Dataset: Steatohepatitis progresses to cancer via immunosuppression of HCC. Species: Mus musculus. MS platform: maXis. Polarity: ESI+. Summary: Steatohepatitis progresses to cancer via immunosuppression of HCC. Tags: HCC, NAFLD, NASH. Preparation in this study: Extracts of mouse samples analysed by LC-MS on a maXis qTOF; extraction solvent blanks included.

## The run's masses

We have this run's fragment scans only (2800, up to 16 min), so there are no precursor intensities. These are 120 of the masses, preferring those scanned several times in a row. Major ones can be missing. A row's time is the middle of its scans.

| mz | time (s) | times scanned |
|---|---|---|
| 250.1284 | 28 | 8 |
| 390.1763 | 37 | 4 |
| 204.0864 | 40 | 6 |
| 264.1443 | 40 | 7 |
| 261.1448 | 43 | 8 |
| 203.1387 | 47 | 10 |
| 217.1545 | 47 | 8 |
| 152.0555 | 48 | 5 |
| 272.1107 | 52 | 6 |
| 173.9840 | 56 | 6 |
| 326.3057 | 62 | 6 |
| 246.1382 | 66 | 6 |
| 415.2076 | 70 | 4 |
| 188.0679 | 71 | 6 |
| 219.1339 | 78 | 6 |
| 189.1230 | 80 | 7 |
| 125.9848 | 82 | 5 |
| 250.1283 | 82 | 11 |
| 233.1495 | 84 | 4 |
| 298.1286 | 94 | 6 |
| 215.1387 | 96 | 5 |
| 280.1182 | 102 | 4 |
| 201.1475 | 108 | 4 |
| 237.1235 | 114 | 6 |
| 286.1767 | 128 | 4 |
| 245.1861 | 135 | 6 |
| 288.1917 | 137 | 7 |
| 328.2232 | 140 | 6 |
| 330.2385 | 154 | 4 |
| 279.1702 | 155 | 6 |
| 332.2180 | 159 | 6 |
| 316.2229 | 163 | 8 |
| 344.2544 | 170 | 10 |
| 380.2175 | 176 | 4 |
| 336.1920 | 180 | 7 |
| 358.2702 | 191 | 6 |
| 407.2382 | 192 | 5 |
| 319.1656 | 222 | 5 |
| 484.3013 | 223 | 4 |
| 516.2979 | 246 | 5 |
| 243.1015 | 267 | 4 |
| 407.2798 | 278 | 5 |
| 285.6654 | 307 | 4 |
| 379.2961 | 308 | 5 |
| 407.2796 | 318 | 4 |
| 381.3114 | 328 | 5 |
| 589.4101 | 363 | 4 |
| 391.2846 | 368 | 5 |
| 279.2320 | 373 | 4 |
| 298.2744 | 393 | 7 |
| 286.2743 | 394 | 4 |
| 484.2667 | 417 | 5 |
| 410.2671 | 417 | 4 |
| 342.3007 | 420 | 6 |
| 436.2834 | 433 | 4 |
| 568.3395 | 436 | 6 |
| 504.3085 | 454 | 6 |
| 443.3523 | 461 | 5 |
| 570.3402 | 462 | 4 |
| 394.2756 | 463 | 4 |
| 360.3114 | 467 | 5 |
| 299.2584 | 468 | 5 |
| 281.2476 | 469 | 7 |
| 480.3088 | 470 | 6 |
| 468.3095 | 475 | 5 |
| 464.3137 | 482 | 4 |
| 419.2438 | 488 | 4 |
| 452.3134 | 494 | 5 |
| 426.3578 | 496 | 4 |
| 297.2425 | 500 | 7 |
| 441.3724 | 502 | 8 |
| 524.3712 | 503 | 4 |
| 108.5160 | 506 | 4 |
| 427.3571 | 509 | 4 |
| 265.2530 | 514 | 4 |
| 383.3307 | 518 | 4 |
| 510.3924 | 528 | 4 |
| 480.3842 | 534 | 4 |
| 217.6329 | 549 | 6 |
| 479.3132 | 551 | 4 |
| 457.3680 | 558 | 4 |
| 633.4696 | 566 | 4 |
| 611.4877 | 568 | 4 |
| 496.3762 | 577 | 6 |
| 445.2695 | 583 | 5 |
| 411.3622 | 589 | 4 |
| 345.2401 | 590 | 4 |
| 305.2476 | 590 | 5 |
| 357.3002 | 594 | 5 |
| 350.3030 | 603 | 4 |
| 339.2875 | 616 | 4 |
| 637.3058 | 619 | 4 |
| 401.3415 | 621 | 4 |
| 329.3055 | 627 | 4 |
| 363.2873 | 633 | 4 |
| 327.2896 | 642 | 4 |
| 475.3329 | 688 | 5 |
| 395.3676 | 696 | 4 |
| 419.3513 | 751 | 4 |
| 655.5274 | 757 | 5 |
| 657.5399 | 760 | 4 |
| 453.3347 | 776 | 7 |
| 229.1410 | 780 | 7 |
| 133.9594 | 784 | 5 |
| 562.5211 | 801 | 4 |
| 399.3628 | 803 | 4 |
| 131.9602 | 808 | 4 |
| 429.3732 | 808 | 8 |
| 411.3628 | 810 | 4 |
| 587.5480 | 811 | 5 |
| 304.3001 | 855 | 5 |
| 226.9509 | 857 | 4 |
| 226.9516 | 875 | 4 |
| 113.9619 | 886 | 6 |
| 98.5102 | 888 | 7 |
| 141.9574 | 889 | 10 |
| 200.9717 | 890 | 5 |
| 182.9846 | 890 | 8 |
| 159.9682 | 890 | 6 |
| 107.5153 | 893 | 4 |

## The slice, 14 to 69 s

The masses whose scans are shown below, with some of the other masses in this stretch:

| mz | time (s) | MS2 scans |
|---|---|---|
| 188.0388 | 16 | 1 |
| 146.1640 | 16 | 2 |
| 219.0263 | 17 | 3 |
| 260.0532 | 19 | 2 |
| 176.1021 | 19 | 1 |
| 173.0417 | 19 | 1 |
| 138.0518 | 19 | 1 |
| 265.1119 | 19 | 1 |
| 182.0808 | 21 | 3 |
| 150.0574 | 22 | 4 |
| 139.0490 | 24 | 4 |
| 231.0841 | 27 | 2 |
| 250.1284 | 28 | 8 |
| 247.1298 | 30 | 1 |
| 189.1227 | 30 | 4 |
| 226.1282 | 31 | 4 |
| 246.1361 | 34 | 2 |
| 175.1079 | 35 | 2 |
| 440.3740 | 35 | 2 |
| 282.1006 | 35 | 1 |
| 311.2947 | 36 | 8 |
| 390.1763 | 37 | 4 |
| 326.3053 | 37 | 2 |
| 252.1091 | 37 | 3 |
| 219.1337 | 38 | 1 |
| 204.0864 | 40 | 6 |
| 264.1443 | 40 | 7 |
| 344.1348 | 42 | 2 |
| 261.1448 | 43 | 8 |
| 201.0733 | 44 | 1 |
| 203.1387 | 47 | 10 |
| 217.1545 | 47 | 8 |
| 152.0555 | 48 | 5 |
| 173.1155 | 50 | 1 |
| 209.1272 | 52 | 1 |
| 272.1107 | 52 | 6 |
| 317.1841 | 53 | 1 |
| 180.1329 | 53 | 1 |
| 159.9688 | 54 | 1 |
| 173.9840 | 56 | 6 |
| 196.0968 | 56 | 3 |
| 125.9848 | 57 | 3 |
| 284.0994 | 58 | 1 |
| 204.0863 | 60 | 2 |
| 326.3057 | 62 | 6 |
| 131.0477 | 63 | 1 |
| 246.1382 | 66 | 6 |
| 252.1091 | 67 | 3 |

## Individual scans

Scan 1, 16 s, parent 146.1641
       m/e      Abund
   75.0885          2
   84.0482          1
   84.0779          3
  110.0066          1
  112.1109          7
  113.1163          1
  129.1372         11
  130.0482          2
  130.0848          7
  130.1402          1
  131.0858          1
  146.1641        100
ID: Losses from the precursor: NH3 to 129.1372. No confident formula. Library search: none.

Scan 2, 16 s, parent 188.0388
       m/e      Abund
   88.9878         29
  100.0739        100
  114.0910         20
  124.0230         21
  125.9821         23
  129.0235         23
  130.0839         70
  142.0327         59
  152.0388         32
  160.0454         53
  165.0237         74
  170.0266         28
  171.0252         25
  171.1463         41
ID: Losses from the precursor: H2O to 170.0266, CH2O2 to 142.0327, CH2O2 + H2O to 124.0230. No confident formula. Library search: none.

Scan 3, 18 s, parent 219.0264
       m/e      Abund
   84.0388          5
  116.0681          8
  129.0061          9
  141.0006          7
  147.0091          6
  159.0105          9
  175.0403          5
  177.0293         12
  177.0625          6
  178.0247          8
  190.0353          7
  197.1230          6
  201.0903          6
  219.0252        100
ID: No confident formula. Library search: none.

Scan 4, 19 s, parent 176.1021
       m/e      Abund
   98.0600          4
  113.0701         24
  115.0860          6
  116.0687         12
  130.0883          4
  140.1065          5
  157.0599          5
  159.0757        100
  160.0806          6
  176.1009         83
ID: Losses from the precursor: NH3 to 159.0757. Likely Citrulline, NC(=O)NCCCC(N)C(=O)O (C6H13N3O3, [M+H]+). Confidence 0.81. Likely class: Carboxylic acids and derivatives. This scan alone may not settle the call.
Candidates for C6H13N3O3 [M+H]+, with the chance of each:
  Citrulline, NC(=O)NCCCC(N)C(=O)O: 0.81
  none of these: 0.19

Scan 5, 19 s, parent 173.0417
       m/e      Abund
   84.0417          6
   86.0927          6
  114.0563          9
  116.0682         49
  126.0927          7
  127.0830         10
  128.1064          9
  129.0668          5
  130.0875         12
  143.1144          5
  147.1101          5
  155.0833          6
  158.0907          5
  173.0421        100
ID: No confident formula. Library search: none.

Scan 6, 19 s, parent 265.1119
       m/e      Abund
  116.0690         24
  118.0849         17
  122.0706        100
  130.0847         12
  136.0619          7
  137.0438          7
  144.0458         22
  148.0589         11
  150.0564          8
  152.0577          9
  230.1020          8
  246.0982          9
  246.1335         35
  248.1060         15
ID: Best ion formula, uncertain: C12H17N4OS+. Confidence 0.89. Likely class: Diazines.

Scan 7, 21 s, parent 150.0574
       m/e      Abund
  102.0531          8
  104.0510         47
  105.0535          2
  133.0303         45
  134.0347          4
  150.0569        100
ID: Losses from the precursor: NH3 to 133.0303, CH2O2 to 104.0510, CH4S to 102.0531. No confident formula. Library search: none.

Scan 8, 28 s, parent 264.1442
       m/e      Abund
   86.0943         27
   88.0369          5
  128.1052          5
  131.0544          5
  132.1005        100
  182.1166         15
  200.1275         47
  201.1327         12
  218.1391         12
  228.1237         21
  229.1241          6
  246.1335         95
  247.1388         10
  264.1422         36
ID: Losses from the precursor: H2O to 246.1335, CH2O2 + H2O to 200.1275, C5H8O4 to 132.1005. The ion is C11H22NO6+. This scan alone may not settle the call.

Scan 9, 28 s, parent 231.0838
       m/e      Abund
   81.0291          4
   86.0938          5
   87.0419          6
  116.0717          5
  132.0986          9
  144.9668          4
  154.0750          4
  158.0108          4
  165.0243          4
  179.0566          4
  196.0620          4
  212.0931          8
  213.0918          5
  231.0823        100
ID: The ion is C8H16NaO6+. Another ion of the same compound would help confirm this.

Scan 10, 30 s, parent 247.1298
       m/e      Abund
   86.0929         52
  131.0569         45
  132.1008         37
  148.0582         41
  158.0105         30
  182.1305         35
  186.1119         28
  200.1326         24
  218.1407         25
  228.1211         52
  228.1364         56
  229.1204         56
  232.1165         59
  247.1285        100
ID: Best ion formula, uncertain: C10H19N2O5+. This scan alone may not settle the call.

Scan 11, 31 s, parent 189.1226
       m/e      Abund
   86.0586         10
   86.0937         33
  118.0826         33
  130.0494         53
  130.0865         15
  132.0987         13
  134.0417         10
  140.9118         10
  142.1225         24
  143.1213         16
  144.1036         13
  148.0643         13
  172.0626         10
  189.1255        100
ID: Losses from the precursor: C3H9N to 130.0494. Fragments with one fitting formula: 142.1225 C8H16NO+, 130.0494 C5H8NO3+. No confident formula. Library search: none.

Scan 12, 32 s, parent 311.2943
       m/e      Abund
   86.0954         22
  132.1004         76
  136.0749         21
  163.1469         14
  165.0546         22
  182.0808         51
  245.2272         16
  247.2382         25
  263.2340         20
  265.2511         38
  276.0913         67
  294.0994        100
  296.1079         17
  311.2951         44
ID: Losses from the precursor: C2H6O to 265.2511. Fragments with one fitting formula: 86.0954 C5H12N+. Often a marker: 86.0954 (leucine or isoleucine immonium); isomers are possible. No confident formula. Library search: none.

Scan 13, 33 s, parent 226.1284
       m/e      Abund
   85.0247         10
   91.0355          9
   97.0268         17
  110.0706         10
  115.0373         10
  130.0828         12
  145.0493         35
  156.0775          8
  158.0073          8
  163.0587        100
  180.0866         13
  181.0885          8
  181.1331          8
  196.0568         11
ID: Losses from the precursor: C2H6O to 180.0866. Likely formula C8H16O6 ([M+NH4]+, ion C8H20NO6+). Confidence 0.75.
Candidates for C8H16O6 [M+NH4]+, with the chance of each:
  Eleutheroside C, CCOC1OC(CO)C(O)C(O)C1O: 0.48
  none of these: 0.52

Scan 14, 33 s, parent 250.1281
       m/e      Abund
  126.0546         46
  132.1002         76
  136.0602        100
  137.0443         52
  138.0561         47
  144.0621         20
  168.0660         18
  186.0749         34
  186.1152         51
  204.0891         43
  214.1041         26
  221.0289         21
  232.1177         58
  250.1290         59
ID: No confident formula. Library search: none.

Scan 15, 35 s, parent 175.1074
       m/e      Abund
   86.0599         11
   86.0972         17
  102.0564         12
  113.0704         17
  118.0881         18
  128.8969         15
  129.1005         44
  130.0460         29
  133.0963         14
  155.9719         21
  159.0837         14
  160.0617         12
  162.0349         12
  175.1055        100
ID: Losses from the precursor: C2H2O to 133.0963, CH2O2 to 129.1005. Likely formula C7H14N2O3 ([M+H]+, ion C7H15N2O3+).

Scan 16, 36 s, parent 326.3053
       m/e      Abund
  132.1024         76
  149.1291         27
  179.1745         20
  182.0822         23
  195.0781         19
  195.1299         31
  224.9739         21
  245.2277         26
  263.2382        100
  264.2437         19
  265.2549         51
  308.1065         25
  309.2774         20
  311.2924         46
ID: Losses from the precursor: NH3 to 309.2774. The ion is C20H40NO2+. Some main peaks are unassigned, so the spectrum may be mixed.

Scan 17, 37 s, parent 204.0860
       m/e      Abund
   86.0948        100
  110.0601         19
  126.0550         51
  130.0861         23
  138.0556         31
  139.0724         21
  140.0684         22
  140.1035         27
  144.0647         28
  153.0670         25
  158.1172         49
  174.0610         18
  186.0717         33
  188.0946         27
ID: Losses from the precursor: C2H4O2 to 144.0647, CH2O2 + H2O to 140.0684, C2H2O3 to 130.0861. The ion is C8H14NO5+. This scan alone may not settle the call.

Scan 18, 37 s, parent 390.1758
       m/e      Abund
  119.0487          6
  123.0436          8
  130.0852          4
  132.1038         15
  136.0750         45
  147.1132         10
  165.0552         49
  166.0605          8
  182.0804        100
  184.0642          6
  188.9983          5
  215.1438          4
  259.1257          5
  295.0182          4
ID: Fragments with one fitting formula: 136.0750 C8H10NO+, 123.0436 C7H7O2+. Often a marker: 136.0750 (tyrosine immonium); isomers are possible. No confident formula. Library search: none.

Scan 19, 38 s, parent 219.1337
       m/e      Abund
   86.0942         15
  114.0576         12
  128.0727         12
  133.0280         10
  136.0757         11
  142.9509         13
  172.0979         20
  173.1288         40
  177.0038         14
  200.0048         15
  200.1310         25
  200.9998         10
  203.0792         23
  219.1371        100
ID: No confident formula. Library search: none.

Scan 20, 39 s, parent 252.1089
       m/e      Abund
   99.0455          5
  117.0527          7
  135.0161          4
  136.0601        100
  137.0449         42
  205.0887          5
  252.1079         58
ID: Likely formula C10H13N5O3 ([M+H]+, ion C10H14N5O3+). This scan alone may not settle the call. Confidence 0.84.
Candidates for C10H13N5O3 [M+H]+, with the chance of each:
  cordycepin, Nc1ncnc2c1ncn2C1OC(CO)CC1O: 0.23
  Oxetanocin A, Nc1ncnc2c1ncn2C1OC(CO)C1CO: 0.03
  none of these: 0.74

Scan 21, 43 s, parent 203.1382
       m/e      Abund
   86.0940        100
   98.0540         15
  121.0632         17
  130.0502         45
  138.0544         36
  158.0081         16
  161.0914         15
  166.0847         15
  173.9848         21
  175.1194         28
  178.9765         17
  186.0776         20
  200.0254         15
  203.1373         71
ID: Losses from the precursor: C3H6 to 161.0914. The ion is C9H19N2O3+. This scan alone may not settle the call. Some main peaks are unassigned, so the spectrum may be mixed.

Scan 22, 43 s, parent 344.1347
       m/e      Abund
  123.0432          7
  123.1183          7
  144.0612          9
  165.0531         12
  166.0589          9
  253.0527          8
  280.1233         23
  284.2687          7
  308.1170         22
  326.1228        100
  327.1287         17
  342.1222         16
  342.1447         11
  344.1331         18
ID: Losses from the precursor: H2O to 326.1228. Likely formula C15H21NO8 ([M+H]+, ion C15H22NO8+). Confidence 0.91. Likely class: Carboxylic acids and derivatives. This scan alone may not settle the call.
Candidates for C15H21NO8 [M+H]+, with the chance of each:
  N-(1-deoxy-fructopyranos-1-yl)-tyrosine betaine, O=C(O)C(Cc1ccc(O)cc1)NCC1(O)OCC(O)C(O)C1O: 0.23
  N-Fructosyl tyrosine, O=C(O)C(Cc1ccc(O)cc1)NCC1(O)OC(CO)C(O)C1O: 0.15
  none of these: 0.62

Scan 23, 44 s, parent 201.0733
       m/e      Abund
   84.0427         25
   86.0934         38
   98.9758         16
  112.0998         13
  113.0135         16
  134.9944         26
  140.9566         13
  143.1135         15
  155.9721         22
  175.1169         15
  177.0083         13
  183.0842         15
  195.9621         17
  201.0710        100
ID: Best ion formula, uncertain: C7H14NaO5+. Another ion of the same compound would help confirm this. Some main peaks are unassigned, so the spectrum may be mixed.

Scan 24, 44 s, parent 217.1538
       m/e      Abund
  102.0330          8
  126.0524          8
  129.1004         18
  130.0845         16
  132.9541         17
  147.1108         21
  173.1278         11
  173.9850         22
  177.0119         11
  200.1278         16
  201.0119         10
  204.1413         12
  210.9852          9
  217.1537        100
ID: Best ion formula, uncertain: C10H21N2O3+. This scan alone may not settle the call.

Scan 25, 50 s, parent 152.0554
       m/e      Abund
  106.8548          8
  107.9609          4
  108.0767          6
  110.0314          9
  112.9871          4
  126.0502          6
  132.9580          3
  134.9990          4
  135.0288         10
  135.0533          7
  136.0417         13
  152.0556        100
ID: Losses from the precursor: NH3 to 135.0288. Best ion formula, uncertain: C4H10NO5+.

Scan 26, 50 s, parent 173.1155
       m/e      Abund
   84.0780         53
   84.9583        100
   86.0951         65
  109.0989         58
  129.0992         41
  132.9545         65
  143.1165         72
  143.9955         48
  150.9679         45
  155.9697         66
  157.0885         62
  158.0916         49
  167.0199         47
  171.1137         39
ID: Losses from the precursor: CH2O2 + H2O to 109.0989. Fragments with one fitting formula: 158.0916 C6H12N3O2+. No confident formula. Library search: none.

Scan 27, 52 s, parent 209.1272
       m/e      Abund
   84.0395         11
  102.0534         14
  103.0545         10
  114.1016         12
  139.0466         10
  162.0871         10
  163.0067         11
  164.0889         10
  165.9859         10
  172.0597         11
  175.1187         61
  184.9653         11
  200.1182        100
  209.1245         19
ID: Fragments with one fitting formula: 114.1016 C5H12N3+. No confident formula. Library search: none.

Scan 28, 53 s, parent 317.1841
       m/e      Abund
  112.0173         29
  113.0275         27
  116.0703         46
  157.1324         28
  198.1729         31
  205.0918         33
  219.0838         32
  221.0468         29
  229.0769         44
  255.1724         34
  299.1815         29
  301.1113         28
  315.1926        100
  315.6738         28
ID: Fragments with one fitting formula: 116.0703 C5H10NO2+. No confident formula. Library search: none.

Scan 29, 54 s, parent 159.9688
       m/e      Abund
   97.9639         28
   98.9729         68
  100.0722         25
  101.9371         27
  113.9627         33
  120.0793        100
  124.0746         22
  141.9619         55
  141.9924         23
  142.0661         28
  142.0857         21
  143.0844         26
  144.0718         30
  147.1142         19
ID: Losses from the precursor: CH2O2 to 113.9627. No confident formula. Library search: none.

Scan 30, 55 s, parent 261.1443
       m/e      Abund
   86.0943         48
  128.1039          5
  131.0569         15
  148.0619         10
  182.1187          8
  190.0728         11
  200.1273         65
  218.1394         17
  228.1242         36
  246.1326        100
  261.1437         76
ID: The ion is C11H21N2O5+. This scan alone may not settle the call.

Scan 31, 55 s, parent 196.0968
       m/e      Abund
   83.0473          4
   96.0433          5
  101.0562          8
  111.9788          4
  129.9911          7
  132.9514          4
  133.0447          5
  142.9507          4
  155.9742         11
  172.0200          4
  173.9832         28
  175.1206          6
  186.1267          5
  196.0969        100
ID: Best ion formula, uncertain: C10H14NO3+.

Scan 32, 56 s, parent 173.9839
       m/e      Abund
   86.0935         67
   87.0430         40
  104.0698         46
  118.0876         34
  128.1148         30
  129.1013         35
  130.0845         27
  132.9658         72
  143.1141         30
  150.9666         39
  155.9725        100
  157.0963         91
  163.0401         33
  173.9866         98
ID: Losses from the precursor: H2O to 155.9725. No confident formula. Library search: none.

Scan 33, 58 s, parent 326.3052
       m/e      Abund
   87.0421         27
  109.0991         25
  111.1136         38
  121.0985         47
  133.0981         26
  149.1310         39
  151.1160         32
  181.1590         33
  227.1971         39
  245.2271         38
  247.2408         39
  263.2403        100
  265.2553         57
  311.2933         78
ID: Peaks explained: 247.2408 C18H31+, 149.1310 C11H17+. The ion is C20H40NO2+. Some main peaks are unassigned, so the spectrum may be mixed.

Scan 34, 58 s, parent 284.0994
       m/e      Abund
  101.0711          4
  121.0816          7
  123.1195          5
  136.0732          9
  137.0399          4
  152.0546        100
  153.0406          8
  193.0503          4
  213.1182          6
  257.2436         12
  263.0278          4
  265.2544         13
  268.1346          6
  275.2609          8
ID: Assigned ions: 153.0406 C5H5N4O2+, 152.0546 C4H10NO5+, 101.0711 C4H9N2O+. Likely formula C10H13N5O5 ([M+H]+, ion C10H14N5O5+). Confidence 0.81.
Candidates for C10H13N5O5 [M+H]+, with the chance of each:
  Guanosine, Nc1nc2c(ncn2C2OC(CO)C(O)C2O)c(=O)[nH]1: 0.07
  Crotonoside, Nc1nc(O)nc2c1ncn2C1OC(CO)C(O)C1O: 0.05
  none of these: 0.88

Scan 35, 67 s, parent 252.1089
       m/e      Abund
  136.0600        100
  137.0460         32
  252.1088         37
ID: The ion is C10H14N5O3+. This scan alone may not settle the call.

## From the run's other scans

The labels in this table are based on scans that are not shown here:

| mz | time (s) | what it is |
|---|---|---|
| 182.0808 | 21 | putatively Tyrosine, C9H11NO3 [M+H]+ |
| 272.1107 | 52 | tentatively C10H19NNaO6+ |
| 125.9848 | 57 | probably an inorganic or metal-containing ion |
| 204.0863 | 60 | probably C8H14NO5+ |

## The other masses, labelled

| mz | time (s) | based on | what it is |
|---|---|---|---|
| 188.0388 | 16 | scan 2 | unlabelled |
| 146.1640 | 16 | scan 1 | unlabelled |
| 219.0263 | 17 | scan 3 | unlabelled |
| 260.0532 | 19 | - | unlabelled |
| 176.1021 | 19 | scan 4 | likely Citrulline, C6H13N3O3 [M+H]+ |
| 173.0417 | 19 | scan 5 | unlabelled |
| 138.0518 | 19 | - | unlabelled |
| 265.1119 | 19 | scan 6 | tentatively C12H17N4OS+ |
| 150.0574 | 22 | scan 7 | unlabelled |
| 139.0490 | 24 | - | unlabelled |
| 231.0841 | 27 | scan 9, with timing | probably [M+Na]+ of the molecule that gives 226.1282 (C8H16O6) |
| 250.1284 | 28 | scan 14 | unlabelled |
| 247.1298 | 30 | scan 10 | tentatively C10H19N2O5+ |
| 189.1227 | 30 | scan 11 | unlabelled |
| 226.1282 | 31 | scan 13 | probably C8H16O6 [M+NH4]+ |
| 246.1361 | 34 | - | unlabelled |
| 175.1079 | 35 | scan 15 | probably C7H14N2O3 [M+H]+ |
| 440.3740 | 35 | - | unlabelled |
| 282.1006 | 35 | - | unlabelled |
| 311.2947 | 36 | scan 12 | unlabelled |
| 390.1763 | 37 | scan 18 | unlabelled |
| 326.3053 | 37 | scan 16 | probably C20H40NO2+ (the spectrum may be mixed) |
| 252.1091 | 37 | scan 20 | probably C10H13N5O3 [M+H]+ |
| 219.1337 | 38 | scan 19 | unlabelled |
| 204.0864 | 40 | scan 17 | probably C8H14NO5+ |
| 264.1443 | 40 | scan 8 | probably C11H22NO6+ |
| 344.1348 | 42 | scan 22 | probably C15H21NO8 [M+H]+ |
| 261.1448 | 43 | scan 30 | probably C11H21N2O5+ |
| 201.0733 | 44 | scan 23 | tentatively C7H14NaO5+ (the spectrum may be mixed) |
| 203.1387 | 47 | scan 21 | probably C9H19N2O3+ (the spectrum may be mixed) |
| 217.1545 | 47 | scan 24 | tentatively C10H21N2O3+ |
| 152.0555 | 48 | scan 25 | tentatively C4H10NO5+ |
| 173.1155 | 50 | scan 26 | unlabelled |
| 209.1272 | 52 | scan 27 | unlabelled |
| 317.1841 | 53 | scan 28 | unlabelled |
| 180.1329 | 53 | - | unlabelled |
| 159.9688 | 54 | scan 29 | unlabelled |
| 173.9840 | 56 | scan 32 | unlabelled |
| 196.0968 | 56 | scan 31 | tentatively C10H14NO3+ |
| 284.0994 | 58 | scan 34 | probably C10H13N5O5 [M+H]+ |
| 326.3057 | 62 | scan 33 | probably C20H40NO2+ (the spectrum may be mixed) |
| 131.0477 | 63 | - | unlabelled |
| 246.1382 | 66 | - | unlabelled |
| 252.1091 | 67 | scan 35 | probably C10H14N5O3+ |

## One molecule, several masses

- At 31 s, 2 masses probably come from one molecule, C8H16O6: 226.1282 [M+NH4]+ and 231.0841 [M+Na]+.